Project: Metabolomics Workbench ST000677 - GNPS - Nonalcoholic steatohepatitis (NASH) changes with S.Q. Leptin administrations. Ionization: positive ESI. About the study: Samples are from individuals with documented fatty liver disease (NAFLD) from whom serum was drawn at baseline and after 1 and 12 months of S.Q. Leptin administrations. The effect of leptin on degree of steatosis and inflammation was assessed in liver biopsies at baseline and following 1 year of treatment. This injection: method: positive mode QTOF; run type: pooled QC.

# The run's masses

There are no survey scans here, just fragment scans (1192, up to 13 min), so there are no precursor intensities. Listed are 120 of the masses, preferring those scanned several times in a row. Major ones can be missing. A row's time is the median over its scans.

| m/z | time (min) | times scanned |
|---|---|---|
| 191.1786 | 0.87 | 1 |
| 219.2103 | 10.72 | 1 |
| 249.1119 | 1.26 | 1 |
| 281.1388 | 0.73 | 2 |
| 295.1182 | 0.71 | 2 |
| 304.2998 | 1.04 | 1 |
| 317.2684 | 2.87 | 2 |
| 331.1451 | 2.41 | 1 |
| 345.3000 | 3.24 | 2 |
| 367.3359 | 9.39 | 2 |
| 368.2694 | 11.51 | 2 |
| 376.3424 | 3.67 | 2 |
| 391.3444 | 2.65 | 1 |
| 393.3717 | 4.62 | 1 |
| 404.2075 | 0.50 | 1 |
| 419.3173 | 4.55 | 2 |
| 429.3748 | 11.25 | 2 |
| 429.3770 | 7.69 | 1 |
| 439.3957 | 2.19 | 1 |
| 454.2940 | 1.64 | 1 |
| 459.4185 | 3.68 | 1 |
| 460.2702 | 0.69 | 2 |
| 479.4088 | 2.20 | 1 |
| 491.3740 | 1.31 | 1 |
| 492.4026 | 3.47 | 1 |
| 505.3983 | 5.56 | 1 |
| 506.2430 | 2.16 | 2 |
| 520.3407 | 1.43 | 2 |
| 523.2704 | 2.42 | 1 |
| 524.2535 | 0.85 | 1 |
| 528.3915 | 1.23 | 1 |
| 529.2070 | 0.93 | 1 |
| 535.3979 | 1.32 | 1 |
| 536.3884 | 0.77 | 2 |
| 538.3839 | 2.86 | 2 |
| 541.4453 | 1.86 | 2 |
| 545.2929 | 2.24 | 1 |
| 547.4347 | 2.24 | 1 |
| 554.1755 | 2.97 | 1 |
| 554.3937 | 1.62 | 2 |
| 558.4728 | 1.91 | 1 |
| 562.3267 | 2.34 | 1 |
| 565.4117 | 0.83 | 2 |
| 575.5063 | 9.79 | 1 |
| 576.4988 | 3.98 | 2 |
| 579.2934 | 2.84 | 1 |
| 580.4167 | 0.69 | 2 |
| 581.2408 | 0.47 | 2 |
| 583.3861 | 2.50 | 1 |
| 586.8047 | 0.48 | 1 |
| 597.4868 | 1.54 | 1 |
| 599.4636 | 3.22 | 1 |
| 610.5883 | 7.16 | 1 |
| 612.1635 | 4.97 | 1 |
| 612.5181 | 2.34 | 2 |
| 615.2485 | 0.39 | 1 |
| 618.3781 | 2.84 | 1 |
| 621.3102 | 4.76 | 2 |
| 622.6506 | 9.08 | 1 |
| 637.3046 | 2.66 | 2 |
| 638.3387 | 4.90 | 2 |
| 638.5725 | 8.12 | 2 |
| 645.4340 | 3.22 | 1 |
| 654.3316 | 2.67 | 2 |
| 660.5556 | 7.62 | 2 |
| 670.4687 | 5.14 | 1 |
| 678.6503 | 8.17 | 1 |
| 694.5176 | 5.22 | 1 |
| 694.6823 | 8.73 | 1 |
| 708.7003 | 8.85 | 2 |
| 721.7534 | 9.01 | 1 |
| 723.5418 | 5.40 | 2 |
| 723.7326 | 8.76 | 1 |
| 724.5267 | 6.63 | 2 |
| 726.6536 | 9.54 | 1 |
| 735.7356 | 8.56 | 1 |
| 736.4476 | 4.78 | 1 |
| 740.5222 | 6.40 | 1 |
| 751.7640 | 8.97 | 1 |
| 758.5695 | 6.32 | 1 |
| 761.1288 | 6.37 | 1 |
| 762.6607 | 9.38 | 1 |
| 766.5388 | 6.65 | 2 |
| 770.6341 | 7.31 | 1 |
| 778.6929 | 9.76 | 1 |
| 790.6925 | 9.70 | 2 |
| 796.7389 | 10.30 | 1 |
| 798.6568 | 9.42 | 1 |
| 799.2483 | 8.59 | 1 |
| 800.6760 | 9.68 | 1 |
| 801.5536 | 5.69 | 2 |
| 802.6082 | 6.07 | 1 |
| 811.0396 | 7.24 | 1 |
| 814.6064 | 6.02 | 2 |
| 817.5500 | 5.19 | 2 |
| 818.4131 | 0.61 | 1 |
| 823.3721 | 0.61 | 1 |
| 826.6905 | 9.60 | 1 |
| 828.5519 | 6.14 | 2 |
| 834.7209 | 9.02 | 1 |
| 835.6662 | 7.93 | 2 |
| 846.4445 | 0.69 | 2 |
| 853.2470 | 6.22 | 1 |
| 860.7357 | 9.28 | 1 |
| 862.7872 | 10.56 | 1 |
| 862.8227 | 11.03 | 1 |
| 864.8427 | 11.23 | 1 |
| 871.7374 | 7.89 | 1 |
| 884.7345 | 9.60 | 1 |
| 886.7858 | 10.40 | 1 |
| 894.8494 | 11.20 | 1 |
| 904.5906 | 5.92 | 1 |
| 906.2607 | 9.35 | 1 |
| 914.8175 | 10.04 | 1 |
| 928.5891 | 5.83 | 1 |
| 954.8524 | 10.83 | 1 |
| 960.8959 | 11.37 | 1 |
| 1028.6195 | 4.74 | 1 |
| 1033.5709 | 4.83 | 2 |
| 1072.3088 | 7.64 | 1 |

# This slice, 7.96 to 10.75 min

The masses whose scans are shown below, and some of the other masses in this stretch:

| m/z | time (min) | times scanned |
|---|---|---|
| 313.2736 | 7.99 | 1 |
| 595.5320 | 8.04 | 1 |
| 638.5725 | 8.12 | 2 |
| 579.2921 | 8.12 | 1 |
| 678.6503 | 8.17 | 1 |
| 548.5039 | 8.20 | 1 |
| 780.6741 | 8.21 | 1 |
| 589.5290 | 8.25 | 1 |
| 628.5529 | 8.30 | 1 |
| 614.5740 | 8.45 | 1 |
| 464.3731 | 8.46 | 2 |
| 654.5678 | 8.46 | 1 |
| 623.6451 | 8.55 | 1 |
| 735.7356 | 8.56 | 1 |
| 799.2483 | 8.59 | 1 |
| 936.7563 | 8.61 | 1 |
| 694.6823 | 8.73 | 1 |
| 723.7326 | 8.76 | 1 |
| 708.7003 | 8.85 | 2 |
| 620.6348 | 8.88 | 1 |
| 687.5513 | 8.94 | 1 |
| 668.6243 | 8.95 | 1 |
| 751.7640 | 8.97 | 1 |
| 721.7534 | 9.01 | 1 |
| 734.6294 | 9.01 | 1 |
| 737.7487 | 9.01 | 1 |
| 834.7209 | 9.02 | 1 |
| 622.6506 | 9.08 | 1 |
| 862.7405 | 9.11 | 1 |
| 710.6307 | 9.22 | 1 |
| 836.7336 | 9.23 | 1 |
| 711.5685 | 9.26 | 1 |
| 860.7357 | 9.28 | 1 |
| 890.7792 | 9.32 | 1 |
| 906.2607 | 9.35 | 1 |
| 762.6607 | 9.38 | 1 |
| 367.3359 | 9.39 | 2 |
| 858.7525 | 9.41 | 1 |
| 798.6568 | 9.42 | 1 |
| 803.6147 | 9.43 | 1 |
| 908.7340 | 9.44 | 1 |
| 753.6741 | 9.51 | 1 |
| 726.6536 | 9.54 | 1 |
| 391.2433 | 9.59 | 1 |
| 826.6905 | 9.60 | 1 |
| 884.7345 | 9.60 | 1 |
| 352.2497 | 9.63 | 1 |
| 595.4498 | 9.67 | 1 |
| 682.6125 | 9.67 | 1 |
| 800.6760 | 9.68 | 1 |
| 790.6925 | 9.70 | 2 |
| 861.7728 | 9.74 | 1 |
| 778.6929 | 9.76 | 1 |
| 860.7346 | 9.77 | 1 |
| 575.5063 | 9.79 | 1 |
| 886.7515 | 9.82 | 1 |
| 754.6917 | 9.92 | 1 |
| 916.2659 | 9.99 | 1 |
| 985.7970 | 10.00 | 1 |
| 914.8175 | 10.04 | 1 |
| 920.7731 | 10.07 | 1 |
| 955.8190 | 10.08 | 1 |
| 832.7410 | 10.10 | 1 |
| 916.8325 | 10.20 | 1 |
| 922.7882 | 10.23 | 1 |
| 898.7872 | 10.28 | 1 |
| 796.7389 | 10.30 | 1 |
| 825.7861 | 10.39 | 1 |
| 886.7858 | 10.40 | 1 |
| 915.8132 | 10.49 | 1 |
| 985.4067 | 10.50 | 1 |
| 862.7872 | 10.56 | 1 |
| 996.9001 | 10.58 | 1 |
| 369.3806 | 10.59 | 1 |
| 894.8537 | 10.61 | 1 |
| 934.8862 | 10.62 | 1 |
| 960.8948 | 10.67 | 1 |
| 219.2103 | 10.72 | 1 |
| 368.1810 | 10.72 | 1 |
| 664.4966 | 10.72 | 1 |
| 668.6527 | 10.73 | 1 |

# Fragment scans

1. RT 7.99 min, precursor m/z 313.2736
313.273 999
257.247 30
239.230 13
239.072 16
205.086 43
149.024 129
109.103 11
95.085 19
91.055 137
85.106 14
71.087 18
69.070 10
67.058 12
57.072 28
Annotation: The ion is C19H37O3+. Possibly formed in the source.

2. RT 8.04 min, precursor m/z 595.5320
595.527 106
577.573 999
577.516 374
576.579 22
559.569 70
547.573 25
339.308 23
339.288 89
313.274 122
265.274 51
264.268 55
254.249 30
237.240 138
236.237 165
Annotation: Ion formula probably C37H71O5+. Some main peaks are unassigned, so the spectrum may be mixed.

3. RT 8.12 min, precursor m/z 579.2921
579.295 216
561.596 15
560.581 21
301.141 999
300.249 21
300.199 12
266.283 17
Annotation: Ion formula probably C32H44NaO8+. Estimated probability 0.76.
Fragment ions:
301.141 = C16H22NaO4+
579.295 = precursor

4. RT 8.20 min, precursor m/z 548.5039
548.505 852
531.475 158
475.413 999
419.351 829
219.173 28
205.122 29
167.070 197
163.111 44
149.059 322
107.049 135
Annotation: [M+NH4]+ of C35H62O3; probably Irganox 1076, CCCCCCCCCCCCCCCCCCOC(=O)CCc1cc(C(C)(C)C)c(O)c(C(C)(C)C)c1 or a near isomer. Estimated probability 0.77. Likely class: Fatty Acyls.
Fragment ions:
107.049 = C7H7O+
149.059 = C9H9O2+
163.111 = C11H15O+
167.070 = C9H11O3+
419.351 = C27H47O3+ loss of C8H19N
475.413 = C31H55O3+ loss of C4H11N
531.475 = C35H63O3+ loss of NH3
548.505 = precursor

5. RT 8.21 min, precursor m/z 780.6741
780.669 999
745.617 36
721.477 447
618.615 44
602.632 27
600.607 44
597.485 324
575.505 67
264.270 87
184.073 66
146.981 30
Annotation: Ion formula probably C47H90NO7+.

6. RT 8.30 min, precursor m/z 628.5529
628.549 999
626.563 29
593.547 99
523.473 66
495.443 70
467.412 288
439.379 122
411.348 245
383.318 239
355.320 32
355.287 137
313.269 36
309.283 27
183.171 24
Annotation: The ion is C37H74NO6+. This scan alone may not settle the call.

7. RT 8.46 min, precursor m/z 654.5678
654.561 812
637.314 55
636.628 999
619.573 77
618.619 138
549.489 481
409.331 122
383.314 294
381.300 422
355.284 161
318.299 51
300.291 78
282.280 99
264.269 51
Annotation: Ion formula probably C39H76NO6+. Estimated probability 0.83.
Fragment ions:
264.269 = C18H34N+
282.280 = C18H36NO+
300.291 = C18H38NO2+
318.299 = C18H40NO3+
355.284 = C21H39O4+
381.300 = C23H41O4+
383.314 = C23H43O4+
409.331 = C25H45O4+
549.489 = C35H65O4+ loss of C4H11NO2
654.561 = precursor

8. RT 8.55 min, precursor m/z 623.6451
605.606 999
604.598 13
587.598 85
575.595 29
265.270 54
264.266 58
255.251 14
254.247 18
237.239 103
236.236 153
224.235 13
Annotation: Ion formula probably C40H83N2O2+. This ion alone may not settle the call.

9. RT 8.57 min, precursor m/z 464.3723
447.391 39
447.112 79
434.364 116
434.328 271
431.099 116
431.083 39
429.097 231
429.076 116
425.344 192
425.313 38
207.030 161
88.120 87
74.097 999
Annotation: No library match. Candidate ion formulas, none certain: C28H50NO4+, score 0.23. Small ions: 74.097 C4H12N+.

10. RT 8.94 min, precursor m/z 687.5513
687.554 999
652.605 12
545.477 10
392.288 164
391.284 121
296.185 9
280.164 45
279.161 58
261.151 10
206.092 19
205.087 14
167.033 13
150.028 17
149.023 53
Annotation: Ion formula probably C41H76NaO6+.
Fragment ions:
149.023 = C8H5O3+
167.033 = C8H7O4+
205.087 = C12H13O3+
391.284 = C24H39O4+
545.477 = C32H65O6+ loss of C9H11Na
687.554 = precursor

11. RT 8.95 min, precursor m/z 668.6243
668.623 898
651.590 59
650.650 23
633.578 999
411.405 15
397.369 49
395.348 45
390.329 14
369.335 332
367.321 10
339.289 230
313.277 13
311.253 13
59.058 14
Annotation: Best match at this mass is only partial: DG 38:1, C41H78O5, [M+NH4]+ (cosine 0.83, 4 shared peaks). No formula scored well.

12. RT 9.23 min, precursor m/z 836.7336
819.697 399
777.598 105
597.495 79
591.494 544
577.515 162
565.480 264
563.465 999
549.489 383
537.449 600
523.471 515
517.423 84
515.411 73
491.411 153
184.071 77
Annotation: C51H98NO7+; most likely C51H94O7 as [M+NH4]+. No structure assigned. Estimated probability 0.97.
Fragment ions:
491.411 = C31H55O4+
523.471 = C33H63O4+
537.449 = C33H61O5+
549.489 = C35H65O4+
563.465 = C35H63O5+
565.480 = C35H65O5+
577.515 = C37H69O4+

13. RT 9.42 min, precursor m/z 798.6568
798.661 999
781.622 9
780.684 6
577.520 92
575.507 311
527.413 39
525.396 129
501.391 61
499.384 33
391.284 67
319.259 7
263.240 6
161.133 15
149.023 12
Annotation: Ion formula probably C50H88NO6+. Estimated probability 0.89.
Fragment ions:
161.133 = C12H17+
391.284 = C24H39O4+
501.391 = C32H53O4+
525.396 = C34H53O4+
575.507 = C40H65NO+•
577.520 = C37H69O4+
798.661 = precursor

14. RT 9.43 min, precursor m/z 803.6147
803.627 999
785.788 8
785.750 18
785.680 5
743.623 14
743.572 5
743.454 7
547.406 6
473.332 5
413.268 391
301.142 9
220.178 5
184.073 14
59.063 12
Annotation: Ion formula probably C50H84NaO6+.

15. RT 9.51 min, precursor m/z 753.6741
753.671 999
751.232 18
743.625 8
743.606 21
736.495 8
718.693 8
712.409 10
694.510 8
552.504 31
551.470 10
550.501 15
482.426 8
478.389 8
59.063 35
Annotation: The ion is C45H89N2O6+. This ion alone may not settle the call.

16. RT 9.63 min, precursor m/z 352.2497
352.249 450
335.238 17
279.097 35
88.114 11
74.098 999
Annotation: The ion is C20H34NO4+. This scan alone may not settle the call.

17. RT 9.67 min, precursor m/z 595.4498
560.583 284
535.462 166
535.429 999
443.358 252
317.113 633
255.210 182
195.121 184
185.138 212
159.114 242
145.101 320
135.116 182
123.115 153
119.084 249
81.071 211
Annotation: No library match. No formula scored well. Mass differences fit C2H4O2 to 535.429. Small ions: 145.101 C11H13+, 135.116 C10H15+, 81.071 C6H9+.

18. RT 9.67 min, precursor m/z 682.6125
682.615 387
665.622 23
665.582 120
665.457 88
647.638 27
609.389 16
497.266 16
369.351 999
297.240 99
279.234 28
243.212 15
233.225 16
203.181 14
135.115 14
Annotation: Ion formula probably C45H80NO3+. This scan alone may not settle the call. Estimated probability 0.55.
Fragment ions:
369.351 = C27H45+
665.582 = C45H77O3+ loss of NH3
682.615 = precursor

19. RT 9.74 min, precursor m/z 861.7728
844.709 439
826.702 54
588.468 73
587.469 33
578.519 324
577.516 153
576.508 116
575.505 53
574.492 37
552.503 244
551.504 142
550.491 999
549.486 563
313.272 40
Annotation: Ion formula probably C54H102NO6+. What was isolated is the M+1 isotope of that ion.

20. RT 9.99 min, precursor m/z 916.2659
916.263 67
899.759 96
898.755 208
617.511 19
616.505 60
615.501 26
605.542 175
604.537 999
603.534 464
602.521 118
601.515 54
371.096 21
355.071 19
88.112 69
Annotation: Likely siloxane background ion. This scan alone may not settle the call. Estimated probability 0.93.

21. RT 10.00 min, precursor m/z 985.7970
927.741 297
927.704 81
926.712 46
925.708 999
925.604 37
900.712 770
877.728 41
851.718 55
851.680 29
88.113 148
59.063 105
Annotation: Ion formula probably C63H105N2O6+. This ion alone may not settle the call.

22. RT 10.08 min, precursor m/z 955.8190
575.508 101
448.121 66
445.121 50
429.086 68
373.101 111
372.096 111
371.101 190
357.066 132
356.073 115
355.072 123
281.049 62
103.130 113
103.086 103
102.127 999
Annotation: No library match. No formula scored well. Small ions: 103.086 C4H11N2O+, 102.127 C6H16N+.

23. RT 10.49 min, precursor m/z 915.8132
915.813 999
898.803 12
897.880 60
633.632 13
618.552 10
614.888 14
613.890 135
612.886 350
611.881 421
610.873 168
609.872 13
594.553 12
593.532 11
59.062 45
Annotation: Ion formula probably C57H107N2O6+. This ion alone may not settle the call.

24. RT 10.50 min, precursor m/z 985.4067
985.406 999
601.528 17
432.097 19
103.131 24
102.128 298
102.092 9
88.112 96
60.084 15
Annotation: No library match. No formula scored well. Small ions: 102.128 C6H16N+, 88.112 C5H14N+.

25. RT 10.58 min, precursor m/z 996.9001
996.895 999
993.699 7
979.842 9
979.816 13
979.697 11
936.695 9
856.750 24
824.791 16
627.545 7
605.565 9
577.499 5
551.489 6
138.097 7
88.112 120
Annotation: Ion formula probably C64H118NO6+. Estimated probability 0.61.
Fragment ions:
605.565 = C43H73O+
856.750 = C55H100O6+•
996.895 = precursor

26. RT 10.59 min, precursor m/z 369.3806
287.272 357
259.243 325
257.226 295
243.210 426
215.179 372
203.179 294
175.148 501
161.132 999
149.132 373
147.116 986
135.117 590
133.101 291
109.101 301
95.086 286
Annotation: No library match. No formula scored well. Small ions: 161.132 C12H17+, 149.132 C11H17+, 147.116 C11H15+, 135.117 C10H15+, 133.101 C10H13+, 109.101 C8H13+, 95.086 C7H11+.

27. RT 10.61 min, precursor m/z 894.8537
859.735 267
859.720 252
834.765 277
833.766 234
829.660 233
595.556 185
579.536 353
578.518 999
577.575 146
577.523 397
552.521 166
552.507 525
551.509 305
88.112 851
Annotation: The ion is C56H112NO6+. This scan alone may not settle the call.

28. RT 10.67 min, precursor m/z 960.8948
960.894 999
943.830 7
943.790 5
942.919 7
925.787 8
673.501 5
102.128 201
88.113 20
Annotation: Ion formula probably C61H118NO6+. Estimated probability 0.83.

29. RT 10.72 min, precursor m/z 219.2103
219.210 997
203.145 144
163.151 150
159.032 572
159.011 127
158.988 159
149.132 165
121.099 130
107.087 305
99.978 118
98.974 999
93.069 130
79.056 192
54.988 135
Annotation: Ion formula probably C16H27+. This spectrum alone may not be enough to confirm it.

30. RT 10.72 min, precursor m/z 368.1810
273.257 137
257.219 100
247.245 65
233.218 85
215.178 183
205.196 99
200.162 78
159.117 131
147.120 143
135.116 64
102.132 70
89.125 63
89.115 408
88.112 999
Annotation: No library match. No formula scored well. Small ions: 159.117 C12H15+, 135.116 C10H15+, 88.112 C5H14N+.

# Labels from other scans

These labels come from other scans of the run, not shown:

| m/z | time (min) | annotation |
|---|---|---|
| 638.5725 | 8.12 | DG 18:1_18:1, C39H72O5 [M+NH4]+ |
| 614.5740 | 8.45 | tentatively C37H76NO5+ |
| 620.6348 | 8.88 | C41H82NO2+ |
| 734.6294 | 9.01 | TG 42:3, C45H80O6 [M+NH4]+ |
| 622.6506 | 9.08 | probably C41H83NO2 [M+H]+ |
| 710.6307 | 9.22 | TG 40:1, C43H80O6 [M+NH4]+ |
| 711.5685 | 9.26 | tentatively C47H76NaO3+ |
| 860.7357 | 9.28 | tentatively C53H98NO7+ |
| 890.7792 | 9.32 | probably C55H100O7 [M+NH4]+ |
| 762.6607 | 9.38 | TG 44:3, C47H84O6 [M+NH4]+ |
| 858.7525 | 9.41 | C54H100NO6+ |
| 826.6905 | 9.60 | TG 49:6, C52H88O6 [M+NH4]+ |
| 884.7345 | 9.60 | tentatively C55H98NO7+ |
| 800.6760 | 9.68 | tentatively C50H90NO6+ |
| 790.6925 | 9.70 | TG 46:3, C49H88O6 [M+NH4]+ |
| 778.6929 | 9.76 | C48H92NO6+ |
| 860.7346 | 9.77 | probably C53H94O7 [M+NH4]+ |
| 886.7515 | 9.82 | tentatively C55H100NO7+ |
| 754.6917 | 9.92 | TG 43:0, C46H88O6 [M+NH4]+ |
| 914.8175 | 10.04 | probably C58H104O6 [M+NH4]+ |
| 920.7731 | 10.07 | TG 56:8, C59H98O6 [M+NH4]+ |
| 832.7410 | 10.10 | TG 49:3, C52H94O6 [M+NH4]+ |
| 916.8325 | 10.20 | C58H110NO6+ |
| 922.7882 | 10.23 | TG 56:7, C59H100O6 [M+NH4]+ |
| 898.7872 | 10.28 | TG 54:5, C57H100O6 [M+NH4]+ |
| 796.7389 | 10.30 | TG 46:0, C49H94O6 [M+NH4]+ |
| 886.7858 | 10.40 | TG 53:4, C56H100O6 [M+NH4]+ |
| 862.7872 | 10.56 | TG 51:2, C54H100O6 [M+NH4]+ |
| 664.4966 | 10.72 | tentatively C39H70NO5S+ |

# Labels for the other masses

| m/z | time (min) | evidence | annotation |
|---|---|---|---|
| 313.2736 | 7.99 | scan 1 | probably C19H37O3+ |
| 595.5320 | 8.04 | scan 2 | tentatively C37H71O5+ (the spectrum may be mixed) |
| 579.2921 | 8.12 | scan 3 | tentatively C32H44NaO8+ |
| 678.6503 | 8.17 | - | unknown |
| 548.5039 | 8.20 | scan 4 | likely Irganox 1076 or an isomer, C35H62O3 [M+NH4]+, usually a lab contaminant |
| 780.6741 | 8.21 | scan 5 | tentatively C47H90NO7+ |
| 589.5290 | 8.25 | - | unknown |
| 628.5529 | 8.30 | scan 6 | probably C37H74NO6+ |
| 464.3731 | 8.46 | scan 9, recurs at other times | unknown (perhaps background, or a peak's tail) |
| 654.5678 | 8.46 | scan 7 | tentatively C39H76NO6+ |
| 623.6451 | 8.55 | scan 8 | tentatively C40H83N2O2+ |
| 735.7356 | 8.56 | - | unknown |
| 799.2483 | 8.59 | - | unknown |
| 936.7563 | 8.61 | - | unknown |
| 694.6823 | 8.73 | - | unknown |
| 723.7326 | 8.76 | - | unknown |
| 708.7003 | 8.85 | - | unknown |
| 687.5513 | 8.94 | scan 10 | tentatively C41H76NaO6+ |
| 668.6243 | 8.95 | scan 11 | unknown |
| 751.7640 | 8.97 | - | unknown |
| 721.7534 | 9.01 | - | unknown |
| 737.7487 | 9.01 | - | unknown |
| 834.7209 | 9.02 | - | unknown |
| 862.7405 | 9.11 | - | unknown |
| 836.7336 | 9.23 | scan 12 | probably C51H94O7 [M+NH4]+ |
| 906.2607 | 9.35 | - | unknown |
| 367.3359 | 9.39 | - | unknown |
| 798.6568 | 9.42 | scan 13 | tentatively C50H88NO6+ |
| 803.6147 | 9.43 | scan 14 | tentatively C50H84NaO6+ |
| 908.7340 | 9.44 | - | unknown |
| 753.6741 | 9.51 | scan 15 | probably C45H89N2O6+ |
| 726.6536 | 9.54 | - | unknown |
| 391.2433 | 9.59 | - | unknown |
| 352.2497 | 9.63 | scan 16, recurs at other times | probably C20H34NO4+ (perhaps background, or a peak's tail) |
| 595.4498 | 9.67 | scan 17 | unknown |
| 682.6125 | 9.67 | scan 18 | tentatively C45H80NO3+ |
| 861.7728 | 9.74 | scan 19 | perhaps an isotope peak of C54H102NO6+ |
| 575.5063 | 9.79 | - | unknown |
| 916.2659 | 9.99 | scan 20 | probably a siloxane background ion |
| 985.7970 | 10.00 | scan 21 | tentatively C63H105N2O6+ |
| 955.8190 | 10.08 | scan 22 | unknown |
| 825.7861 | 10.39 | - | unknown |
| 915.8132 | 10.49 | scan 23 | tentatively C57H107N2O6+ |
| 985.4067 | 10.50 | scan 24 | unknown |
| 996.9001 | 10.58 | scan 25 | tentatively C64H118NO6+ |
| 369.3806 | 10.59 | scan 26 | unknown |
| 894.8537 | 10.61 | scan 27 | probably C56H112NO6+ |
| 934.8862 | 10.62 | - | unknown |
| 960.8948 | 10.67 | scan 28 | tentatively C61H118NO6+ |
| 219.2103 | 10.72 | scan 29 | tentatively C16H27+ |
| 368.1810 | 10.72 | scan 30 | unknown |
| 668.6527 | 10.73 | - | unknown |